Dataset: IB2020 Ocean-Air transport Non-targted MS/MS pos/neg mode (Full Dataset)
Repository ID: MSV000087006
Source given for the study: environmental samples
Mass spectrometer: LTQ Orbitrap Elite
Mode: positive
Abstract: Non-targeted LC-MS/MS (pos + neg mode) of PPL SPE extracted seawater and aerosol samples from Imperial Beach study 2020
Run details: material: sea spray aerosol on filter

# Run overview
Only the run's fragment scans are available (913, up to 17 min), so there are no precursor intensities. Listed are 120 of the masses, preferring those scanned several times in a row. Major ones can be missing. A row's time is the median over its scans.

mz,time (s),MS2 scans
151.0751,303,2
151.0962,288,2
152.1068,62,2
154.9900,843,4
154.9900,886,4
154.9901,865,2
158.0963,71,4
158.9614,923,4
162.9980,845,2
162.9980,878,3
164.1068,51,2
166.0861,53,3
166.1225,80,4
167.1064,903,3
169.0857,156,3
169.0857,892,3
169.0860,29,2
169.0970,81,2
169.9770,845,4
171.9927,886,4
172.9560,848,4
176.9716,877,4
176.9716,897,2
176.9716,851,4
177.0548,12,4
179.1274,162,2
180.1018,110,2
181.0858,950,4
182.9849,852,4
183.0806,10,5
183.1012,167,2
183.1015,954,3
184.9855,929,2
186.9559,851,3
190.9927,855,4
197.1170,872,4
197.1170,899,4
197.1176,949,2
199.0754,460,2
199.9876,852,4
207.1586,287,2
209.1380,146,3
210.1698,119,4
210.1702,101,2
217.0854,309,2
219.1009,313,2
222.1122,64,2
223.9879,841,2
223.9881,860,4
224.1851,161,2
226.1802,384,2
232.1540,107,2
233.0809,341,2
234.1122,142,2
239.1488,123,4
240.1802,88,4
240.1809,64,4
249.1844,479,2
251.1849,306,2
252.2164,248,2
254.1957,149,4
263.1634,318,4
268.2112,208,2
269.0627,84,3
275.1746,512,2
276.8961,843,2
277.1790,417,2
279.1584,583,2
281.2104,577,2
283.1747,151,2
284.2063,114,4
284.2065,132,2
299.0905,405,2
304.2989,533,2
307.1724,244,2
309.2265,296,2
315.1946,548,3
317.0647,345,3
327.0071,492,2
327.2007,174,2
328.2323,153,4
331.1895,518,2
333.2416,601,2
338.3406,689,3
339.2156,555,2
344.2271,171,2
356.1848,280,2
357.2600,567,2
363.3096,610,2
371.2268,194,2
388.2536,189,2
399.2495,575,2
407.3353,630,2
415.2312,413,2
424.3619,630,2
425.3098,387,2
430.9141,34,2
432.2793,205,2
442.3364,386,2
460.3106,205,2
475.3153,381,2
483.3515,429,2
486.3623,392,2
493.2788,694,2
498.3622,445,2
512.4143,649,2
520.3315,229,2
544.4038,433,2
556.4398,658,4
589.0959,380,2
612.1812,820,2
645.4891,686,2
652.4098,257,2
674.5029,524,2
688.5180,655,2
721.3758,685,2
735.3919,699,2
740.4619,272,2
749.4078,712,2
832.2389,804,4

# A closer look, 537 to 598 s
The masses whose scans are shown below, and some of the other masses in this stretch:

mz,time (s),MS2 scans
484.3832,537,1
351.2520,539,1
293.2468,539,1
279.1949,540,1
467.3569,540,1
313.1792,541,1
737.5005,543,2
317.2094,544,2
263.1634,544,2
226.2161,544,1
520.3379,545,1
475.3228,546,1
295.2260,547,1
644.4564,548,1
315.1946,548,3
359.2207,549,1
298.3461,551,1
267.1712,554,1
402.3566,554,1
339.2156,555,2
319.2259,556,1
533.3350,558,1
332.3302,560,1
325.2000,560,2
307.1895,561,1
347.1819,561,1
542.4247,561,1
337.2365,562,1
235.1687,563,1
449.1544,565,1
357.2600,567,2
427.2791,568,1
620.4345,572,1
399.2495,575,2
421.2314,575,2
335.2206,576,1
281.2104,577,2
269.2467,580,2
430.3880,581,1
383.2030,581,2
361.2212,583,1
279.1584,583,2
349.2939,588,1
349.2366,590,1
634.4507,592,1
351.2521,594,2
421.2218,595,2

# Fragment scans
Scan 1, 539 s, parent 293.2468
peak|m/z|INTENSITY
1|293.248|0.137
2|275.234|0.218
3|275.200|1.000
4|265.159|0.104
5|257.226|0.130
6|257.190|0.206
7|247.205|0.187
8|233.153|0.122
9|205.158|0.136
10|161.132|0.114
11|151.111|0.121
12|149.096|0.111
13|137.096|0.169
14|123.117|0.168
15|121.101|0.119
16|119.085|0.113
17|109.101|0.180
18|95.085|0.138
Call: Likely formula C19H32O2 ([M+H]+, ion C19H33O2+). (p = 0.76).
Chance of each structure for C19H32O2 [M+H]+: Androstane-3,17-diol, CC12CCC3C(CCC4CC(O)CCC43C)C1CCC2O: 8%; something else: 92%
Peaks: 293.248: precursor; 257.226: C19H29+; 247.205: C17H27O+; 205.158: C14H21O+; 161.132: C12H17+; 151.111: C10H15O+; 149.096: C10H13O+; 137.096: C9H13O+; 123.117: C9H15+; 121.101: C9H13+; 119.085: C9H11+; 109.101: C8H13+; 95.085: C7H11+

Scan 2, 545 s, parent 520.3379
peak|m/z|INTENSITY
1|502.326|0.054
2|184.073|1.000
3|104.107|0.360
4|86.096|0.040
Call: Likely formula C26H50NO7P ([M+H]+, ion C26H51NO7P+). (p = 0.96). Class: Glycerophospholipids.
Peaks: 184.073: C5H15NO4P+; 104.107: C5H14NO+; 86.096: C5H12N+

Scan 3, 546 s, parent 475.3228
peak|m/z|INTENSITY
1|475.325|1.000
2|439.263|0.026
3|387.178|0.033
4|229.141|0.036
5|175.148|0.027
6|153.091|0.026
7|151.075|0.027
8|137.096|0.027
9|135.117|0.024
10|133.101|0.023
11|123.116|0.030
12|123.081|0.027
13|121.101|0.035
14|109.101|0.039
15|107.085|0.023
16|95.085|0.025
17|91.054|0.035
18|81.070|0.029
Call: Tentatively CCCCCCCCCOCCOCCOCCOCCOCCOCCOCCO (C23H48O8, [M+Na]+). (p = 0.53). Class: Organooxygen compounds. This ion alone may not settle the call.
Peaks: 475.325: precursor; 229.141: C10H22NaO4+; 175.148: C13H19+; 153.091: C9H13O2+; 151.075: C9H11O2+; 137.096: C9H13O+; 135.117: C10H15+; 133.101: C10H13+; 123.116: C9H15+; 123.081: C8H11O+; 121.101: C9H13+; 109.101: C8H13+; 107.085: C8H11+; 95.085: C7H11+; 91.054: C7H7+; 81.070: C6H9+

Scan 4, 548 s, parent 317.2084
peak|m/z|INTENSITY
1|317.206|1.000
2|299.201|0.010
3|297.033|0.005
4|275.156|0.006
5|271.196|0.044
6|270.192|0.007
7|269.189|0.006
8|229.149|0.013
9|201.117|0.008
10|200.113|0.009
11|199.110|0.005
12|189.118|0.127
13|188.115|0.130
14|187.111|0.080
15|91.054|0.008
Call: The ion is C18H30NaO3+. This ion alone may not settle the call.

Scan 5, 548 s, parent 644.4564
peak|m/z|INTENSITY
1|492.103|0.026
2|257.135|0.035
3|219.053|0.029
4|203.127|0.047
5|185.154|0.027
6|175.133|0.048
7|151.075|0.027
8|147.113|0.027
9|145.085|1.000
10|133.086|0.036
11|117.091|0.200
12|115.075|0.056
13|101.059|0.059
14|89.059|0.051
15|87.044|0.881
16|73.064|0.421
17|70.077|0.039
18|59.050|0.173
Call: Likely formula C31H62O12 ([M+NH4]+, ion C31H66NO12+). (p = 0.83).
Peaks: 203.127: C10H19O4+; 175.133: C9H19O3+; 145.085: C7H13O3+; 117.091: C6H13O2+; 115.075: C6H11O2+; 101.059: C5H9O2+; 89.059: C4H9O2+; 87.044: C4H7O2+; 73.064: C4H9O+; 59.050: C3H7O+

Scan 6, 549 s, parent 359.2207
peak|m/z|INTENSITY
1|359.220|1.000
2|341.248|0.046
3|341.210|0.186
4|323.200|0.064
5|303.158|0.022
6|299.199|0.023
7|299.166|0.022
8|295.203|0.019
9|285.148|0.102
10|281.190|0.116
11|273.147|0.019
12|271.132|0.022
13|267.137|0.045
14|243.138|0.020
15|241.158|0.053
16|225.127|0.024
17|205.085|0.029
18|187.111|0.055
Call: The ion is C22H31O4+. (p = 0.99).
Peaks: 359.220: precursor; 341.210: C22H29O3+; 323.200: C22H27O2+; 303.158: C18H23O4+; 299.199: C20H27O2+; 285.148: C18H21O3+; 281.190: C20H25O+; 273.147: C17H21O3+; 271.132: C17H19O3+; 243.138: C16H19O2+; 241.158: C17H21O+; 225.127: C16H17O+; 205.085: C12H13O3+; 187.111: C13H15O+

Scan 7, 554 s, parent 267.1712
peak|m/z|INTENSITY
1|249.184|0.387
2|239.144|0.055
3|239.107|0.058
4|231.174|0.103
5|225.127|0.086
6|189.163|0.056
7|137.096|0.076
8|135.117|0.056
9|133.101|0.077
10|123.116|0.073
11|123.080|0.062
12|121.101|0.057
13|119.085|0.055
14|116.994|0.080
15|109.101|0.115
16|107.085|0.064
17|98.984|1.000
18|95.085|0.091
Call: Low-mass fragments fit 137.096 C9H13O+, 133.101 C10H13+, 123.116 C9H15+, 123.080 C8H11O+, 121.101 C9H13+, 119.085 C9H11+, 109.101 C8H13+, 107.085 C8H11+, 95.085 C7H11+.

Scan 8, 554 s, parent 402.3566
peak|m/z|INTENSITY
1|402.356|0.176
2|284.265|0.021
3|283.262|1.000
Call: Tentatively 2-hexadecanoyloxyethyl-bis(2-hydroxyethyl)-methylazanium, CCCCCCCCCCCCCCCC(=O)OCC[N+](C)(CCO)CCO or a related isomer (C23H48NO4, [M]+). This scan alone may not settle the call. (p = 0.64).
Peaks: 402.356: precursor; 283.262: C18H35O2+

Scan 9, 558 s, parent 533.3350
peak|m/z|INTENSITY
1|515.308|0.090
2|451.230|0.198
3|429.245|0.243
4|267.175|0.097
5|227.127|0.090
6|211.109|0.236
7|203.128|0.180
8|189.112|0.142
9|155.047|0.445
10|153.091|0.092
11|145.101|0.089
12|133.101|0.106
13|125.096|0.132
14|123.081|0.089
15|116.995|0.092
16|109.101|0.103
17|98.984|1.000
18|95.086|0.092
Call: Ion formula probably C24H55O8P2+. (p = 0.67).
Peaks: 227.127: C12H19O4+; 211.109: C8H20O4P+; 203.128: C10H19O4+; 189.112: C9H17O4+; 155.047: C4H12O4P+; 153.091: C9H13O2+; 145.101: C11H13+; 133.101: C10H13+; 125.096: C8H13O+; 123.081: C8H11O+; 109.101: C8H13+; 98.984: H4O4P+; 95.086: C7H11+

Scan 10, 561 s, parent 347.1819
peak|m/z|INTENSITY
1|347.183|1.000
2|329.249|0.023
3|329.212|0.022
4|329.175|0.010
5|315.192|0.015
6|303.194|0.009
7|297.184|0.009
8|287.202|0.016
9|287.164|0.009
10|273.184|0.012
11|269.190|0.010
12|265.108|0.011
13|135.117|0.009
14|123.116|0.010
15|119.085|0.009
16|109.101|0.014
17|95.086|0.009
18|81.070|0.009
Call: Likely formula C18H28O5 ([M+Na]+, ion C18H28NaO5+). (p = 0.79).
Chance of each structure for C18H28O5 [M+Na]+: Hymeglusin, CC(=CC(=O)O)C=C(C)CC(C)CCCCC1OC(=O)C1CO: 23%; something else: 77%
Peaks: 347.183: precursor; 287.164: C18H23O3+; 273.184: C18H25O2+; 135.117: C10H15+; 123.116: C9H15+; 119.085: C9H11+; 109.101: C8H13+; 95.086: C7H11+; 81.070: C6H9+

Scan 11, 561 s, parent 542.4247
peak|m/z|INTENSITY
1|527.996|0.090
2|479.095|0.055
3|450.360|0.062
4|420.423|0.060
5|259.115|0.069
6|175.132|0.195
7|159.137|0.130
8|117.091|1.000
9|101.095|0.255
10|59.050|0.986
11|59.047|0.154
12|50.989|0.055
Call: Likely formula C27H56O9 ([M+NH4]+, ion C27H60NO9+). (p = 0.94). Class: Organooxygen compounds.
Chance of each structure for C27H56O9 [M+NH4]+: CCCOC(C)COC(C)COC(C)COC(C)COC(C)COC(C)COC(C)COC(C)CO: 22%; CC(O)COC(C)COC(C)COC(C)COC(C)COC(C)COC(C)COC(C)COC(C)C (in silico): 16%; something else: 62%
Peaks: 175.132: C9H19O3+; 159.137: C9H19O2+; 117.091: C6H13O2+; 101.095: C6H13O+; 59.050: C3H7O+

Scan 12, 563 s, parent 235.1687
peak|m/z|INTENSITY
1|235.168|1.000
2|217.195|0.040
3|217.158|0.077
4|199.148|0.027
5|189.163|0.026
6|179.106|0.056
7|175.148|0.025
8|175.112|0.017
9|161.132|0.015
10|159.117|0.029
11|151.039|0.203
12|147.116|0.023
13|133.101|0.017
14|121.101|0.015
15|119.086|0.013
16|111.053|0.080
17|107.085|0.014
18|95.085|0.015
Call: Likely formula C15H22O2 ([M+H]+, ion C15H23O2+).

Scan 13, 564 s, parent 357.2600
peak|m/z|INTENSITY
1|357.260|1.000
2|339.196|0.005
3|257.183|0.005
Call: The ion is C18H38NaO5+. This ion alone may not settle the call.

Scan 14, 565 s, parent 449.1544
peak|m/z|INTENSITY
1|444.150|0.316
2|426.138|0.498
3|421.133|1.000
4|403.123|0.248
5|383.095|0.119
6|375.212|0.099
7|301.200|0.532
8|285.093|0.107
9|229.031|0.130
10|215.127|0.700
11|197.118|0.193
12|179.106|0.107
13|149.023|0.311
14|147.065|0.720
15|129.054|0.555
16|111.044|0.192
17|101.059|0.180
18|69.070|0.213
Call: Low-mass fragments fit 147.065 C6H11O4+, 129.054 C6H9O3+, 111.044 C6H7O2+, 101.059 C5H9O2+, 69.070 C5H9+.

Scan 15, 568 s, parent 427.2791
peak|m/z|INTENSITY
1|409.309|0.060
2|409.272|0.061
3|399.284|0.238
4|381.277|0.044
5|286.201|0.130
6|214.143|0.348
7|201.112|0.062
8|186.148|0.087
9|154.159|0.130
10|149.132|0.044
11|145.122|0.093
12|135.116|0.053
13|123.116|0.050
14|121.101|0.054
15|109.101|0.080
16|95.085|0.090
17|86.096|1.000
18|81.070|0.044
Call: Likely formula C22H38N2O6 ([M+H]+, ion C22H39N2O6+). (p = 0.97). Class: Peptidomimetics.
Chance of each structure for C22H38N2O6 [M+H]+: Angolide, CCC(C)C1N=C(O)C(C(C)C)OC(=O)C(C(C)CC)N=C(O)C(C(C)C)OC1=O: 10%; CCC(C)C1NC(=O)C(CC(C)C)NC(=O)C(C(C)C)OC(=O)C(C(C)C)OC1=O (in silico): 6%; CC(C)CC1NC(=O)C(C(C)C)OC(=O)C(C(C)C)OC(=O)C(CC(C)C)NC1=O (in silico): 4%; something else: 80%
Peaks: 399.284: C21H39N2O5+; 286.201: C15H28NO4+; 214.143: C11H20NO3+; 201.112: C10H17O4+; 186.148: C10H20NO2+; 154.159: C10H20N+; 149.132: C11H17+; 145.122: C8H17O2+; 135.116: C10H15+; 123.116: C9H15+; 121.101: C9H13+; 109.101: C8H13+; 95.085: C7H11+; 86.096: C5H12N+; 81.070: C6H9+

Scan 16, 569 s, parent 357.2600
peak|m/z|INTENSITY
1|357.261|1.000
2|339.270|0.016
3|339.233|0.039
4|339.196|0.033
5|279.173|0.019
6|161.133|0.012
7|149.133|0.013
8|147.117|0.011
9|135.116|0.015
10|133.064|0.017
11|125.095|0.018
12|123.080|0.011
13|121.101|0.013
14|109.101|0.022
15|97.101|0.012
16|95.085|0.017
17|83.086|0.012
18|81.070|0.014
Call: The ion is C18H38NaO5+. (p = 0.97). Class: Organooxygen compounds. This ion alone may not settle the call.
Peaks: 357.261: precursor; 161.133: C12H17+; 149.133: C11H17+; 147.117: C11H15+; 135.116: C10H15+; 125.095: C8H13O+; 123.080: C8H11O+; 121.101: C9H13+; 109.101: C8H13+; 97.101: C7H13+; 95.085: C7H11+; 83.086: C6H11+; 81.070: C6H9+

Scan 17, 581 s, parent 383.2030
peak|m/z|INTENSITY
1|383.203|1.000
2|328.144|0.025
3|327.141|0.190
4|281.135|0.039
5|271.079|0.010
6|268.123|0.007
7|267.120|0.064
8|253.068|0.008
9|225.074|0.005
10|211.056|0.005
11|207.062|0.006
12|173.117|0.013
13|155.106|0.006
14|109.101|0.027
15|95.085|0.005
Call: Likely Tributyl citrate, CCCCOC(=O)CC(O)(CC(=O)OCCCC)C(=O)OCCCC (C18H32O7, [M+Na]+). (p = 0.86). Class: Carboxylic acids and derivatives.
Chance of each structure for C18H32O7 [M+Na]+: Tributyl citrate, CCCCOC(=O)CC(O)(CC(=O)OCCCC)C(=O)OCCCC: 86%; tris(2-methylpropyl) 2-hydroxypropane-1,2,3-tricarboxylate, CC(C)COC(=O)CC(O)(CC(=O)OCC(C)C)C(=O)OCC(C)C: 6%; something else: 8%
Peaks: 383.203: precursor; 327.141: C14H24NaO7+; 281.135: C13H22NaO5+; 271.079: C10H16NaO7+; 267.120: C12H20NaO5+; 253.068: C10H14NaO6+; 173.117: C9H17O3+; 109.101: C8H13+

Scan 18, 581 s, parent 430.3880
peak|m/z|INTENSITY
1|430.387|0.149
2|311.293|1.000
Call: Ion formula probably C25H52NO4+. This scan alone may not settle the call. (p = 0.87).
Peaks: 430.387: precursor; 311.293: C20H39O2+

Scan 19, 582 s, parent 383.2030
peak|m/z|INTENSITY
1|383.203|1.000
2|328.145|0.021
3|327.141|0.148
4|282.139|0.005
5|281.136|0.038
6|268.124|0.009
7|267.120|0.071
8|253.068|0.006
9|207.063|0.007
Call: Likely Tributyl citrate, CCCCOC(=O)CC(O)(CC(=O)OCCCC)C(=O)OCCCC (C18H32O7, [M+Na]+). (p = 0.86). Class: Carboxylic acids and derivatives.
Chance of each structure for C18H32O7 [M+Na]+: Tributyl citrate, CCCCOC(=O)CC(O)(CC(=O)OCCCC)C(=O)OCCCC: 86%; tris(2-methylpropyl) 2-hydroxypropane-1,2,3-tricarboxylate, CC(C)COC(=O)CC(O)(CC(=O)OCC(C)C)C(=O)OCC(C)C: 6%; something else: 8%
Peaks: 383.203: precursor; 327.141: C14H24NaO7+; 281.136: C13H22NaO5+; 267.120: C12H20NaO5+; 253.068: C10H14NaO6+; 207.063: C9H12NaO4+

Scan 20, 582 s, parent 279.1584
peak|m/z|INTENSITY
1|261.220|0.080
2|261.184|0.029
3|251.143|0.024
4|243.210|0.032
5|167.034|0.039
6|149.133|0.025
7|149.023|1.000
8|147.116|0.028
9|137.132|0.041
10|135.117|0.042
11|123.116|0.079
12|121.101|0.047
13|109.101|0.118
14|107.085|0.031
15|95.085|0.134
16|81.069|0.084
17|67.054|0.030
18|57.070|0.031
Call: Formula C16H22O4, ion [M+H]+. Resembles Dibutyl phthalate (CCCCOC(=O)c1ccccc1C(=O)OCCCC) but not peak for peak; possibly an isomer. (Benzenoids / Benzene and substituted derivatives).
Peaks: 167.034: C8H7O4+; 149.023: C8H5O3+; 137.132: C10H17+; 135.117: C10H15+; 123.116: C9H15+; 121.101: C9H13+; 109.101: C8H13+; 95.085: C7H11+; 81.069: C6H9+; 67.054: C5H7+

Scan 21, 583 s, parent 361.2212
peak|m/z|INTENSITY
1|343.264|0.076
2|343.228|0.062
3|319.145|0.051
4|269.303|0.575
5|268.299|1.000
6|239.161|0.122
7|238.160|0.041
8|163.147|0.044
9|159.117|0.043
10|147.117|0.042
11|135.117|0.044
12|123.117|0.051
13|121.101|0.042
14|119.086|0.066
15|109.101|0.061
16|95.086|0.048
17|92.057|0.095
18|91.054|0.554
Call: Elutes with scan 17, and together they fit one molecule, C18H32O7, as [M+Na]+ there and [M+H]+ here. That would make the ion C18H33O7+.

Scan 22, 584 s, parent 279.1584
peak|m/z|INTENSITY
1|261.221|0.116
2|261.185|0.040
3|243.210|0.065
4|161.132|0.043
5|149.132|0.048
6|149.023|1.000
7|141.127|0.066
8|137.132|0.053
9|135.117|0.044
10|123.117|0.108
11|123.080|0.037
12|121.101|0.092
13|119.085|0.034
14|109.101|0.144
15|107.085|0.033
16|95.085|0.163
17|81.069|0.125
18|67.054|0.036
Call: Likely formula C16H22O4 ([M+H]+, ion C16H23O4+). This scan alone may not settle the call. (p = 0.75).
Chance of each structure for C16H22O4 [M+H]+: Dibutyl phthalate, CCCCOC(=O)c1ccccc1C(=O)OCCCC: 14%; Diisobutyl phthalate, CC(C)COC(=O)c1ccccc1C(=O)OCC(C)C: 12%; MEHP, CCCCC(CC)COC(=O)c1ccccc1C(=O)O: 4%; Octyl hydrogen phthalate, CCCCCCCCOC(=O)c1ccccc1C(=O)O: 4%; something else: 66%
Peaks: 161.132: C12H17+; 149.132: C11H17+; 149.023: C8H5O3+; 141.127: C9H17O+; 137.132: C10H17+; 135.117: C10H15+; 123.117: C9H15+; 121.101: C9H13+; 109.101: C8H13+; 95.085: C7H11+; 81.069: C6H9+

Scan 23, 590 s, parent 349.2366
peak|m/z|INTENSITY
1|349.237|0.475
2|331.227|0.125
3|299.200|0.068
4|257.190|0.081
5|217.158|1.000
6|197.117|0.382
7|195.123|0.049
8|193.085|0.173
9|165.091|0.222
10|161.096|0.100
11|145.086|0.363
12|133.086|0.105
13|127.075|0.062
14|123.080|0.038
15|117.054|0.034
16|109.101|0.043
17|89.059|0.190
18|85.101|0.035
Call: Tentatively COC(=O)CC1(C)CCC2(O1)C(C)=CC(=O)C1C(C)(C)CCCC12C (C21H32O4, [M+H]+). (p = 0.59). Class: Prenol lipids.
Chance of each structure for C21H32O4 [M+H]+: COC(=O)CC1(C)CCC2(O1)C(C)=CC(=O)C1C(C)(C)CCCC12C: 59%; something else: 41%
Peaks: 349.237: precursor; 299.200: C20H27O2+; 257.190: C18H25O+; 217.158: C15H21O+; 197.117: C11H17O3+; 193.085: C11H13O3+; 165.091: C10H13O2+; 161.096: C11H13O+; 145.086: C7H13O3+; 127.075: C7H11O2+; 109.101: C8H13+

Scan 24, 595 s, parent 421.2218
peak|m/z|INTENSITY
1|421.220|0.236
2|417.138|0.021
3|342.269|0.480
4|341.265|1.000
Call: Likely formula C18H38O7S ([M+Na]+, ion C18H38NaO7S+). (p = 0.73). Class: Organic sulfuric acids and derivatives.
Chance of each structure for C18H38O7S [M+Na]+: 2-[2-(2-dodecoxyethoxy)ethoxy]ethyl hydrogen sulfate, CCCCCCCCCCCCOCCOCCOCCOS(=O)(=O)O: 47%; 9,10,18-trihydroxyoctadecan-8-yl hydrogen sulfate, CCCCCCCC(OS(=O)(=O)O)C(O)C(O)CCCCCCCCO: 4%; CC(C)CC(C)CC(CC(C)C)OCCOCCOCCOS(=O)(=O)O (in silico): 4%; something else: 45%
Peaks: 421.220: precursor; 341.265: C18H38NaO4+

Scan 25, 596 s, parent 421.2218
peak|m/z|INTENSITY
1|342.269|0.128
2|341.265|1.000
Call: Likely formula C18H38O7S ([M+Na]+, ion C18H38NaO7S+). (p = 0.71). Class: Organic sulfuric acids and derivatives.
Chance of each structure for C18H38O7S [M+Na]+: 2-[2-(2-dodecoxyethoxy)ethoxy]ethyl hydrogen sulfate, CCCCCCCCCCCCOCCOCCOCCOS(=O)(=O)O: 41%; 9,10,18-trihydroxyoctadecan-8-yl hydrogen sulfate, CCCCCCCC(OS(=O)(=O)O)C(O)C(O)CCCCCCCCO: 8%; CCCCCCCCCCCCC(COCCOCCO)OS(=O)(=O)O: 4%; 1,10,11-trihydroxyoctadecan-9-yl hydrogen sulfate, CCCCCCCC(O)C(O)C(CCCCCCCCO)OS(=O)(=O)O: 4%; something else: 43%
Peaks: 341.265: C18H38NaO4+

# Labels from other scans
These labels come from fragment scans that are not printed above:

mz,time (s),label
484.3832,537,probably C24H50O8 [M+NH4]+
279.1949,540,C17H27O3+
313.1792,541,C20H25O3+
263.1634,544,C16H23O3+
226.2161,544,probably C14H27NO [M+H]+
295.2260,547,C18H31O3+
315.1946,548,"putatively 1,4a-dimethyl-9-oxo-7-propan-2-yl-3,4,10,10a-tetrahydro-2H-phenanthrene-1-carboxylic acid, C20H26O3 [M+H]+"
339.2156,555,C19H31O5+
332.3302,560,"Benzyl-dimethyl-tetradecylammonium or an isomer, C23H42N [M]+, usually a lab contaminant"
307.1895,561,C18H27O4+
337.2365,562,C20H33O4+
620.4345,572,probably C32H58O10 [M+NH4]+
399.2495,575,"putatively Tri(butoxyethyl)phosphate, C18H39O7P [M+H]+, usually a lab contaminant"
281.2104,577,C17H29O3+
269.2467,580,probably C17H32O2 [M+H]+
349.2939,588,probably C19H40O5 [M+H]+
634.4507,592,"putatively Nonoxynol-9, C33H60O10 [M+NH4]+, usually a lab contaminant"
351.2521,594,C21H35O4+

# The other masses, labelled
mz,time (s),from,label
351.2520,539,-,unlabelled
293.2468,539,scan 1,probably C19H32O2 [M+H]+
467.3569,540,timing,probably [M+H]+ of the molecule that gives 484.3832 (C24H50O8)
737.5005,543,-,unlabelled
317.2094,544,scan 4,probably C18H30NaO3+
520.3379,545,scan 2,probably C26H50NO7P [M+H]+
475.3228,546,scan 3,"tentatively CCCCCCCCCOCCOCCOCCOCCOCCOCCOCCO, C23H48O8 [M+Na]+, usually a lab contaminant"
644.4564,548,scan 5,probably C31H62O12 [M+NH4]+
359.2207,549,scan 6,C22H31O4+
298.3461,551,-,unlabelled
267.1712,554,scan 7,unlabelled
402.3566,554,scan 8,"tentatively 2-hexadecanoyloxyethyl-bis(2-hydroxyethyl)-methylazanium or an isomer, C23H48NO4 [M]+, usually a lab contaminant"
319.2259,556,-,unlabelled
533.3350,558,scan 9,tentatively C24H55O8P2+
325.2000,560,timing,probably [M+H]+ of the molecule that gives 347.1819 (C18H28O5)
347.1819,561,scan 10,probably C18H28O5 [M+Na]+
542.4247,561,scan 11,probably C27H56O9 [M+NH4]+
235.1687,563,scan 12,probably C15H22O2 [M+H]+
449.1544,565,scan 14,unlabelled
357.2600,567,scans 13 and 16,probably C18H38NaO5+
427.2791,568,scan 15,probably C22H38N2O6 [M+H]+
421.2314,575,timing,"probably [M+Na]+ of the molecule that gives 399.2495 (putatively Tri(butoxyethyl)phosphate), usually a lab contaminant"
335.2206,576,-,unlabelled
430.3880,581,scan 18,tentatively C25H52NO4+
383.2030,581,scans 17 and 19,"likely Tributyl citrate, C18H32O7 [M+Na]+, usually a lab contaminant"
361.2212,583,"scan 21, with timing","probably [M+H]+ of the molecule that gives 383.2030 (likely Tributyl citrate), usually a lab contaminant"
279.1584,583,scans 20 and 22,"tentatively Dibutyl phthalate or an isomer, C16H22O4 [M+H]+, usually a lab contaminant"
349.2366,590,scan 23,"tentatively COC(=O)CC1(C)CCC2(O1)C(C)=CC(=O)C1C(C)(C)CCCC12C, C21H32O4 [M+H]+"
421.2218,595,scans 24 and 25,probably C18H38O7S [M+Na]+

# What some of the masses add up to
- At 537 s, 2 masses probably come from one molecule, C24H50O8: 484.3832 [M+NH4]+ and 467.3569 [M+H]+.
- At 561 s, 2 masses probably come from one molecule, C18H28O5: 347.1819 [M+Na]+ and 325.2000 [M+H]+.
- At 575 s, 2 masses probably come from one molecule, putatively Tri(butoxyethyl)phosphate (C18H39O7P), usually a lab contaminant: 399.2495 [M+H]+ and 421.2314 [M+Na]+.
- At 581 s, 2 masses probably come from one molecule, likely Tributyl citrate (C18H32O7), usually a lab contaminant: 383.2030 [M+Na]+ and 361.2212 [M+H]+.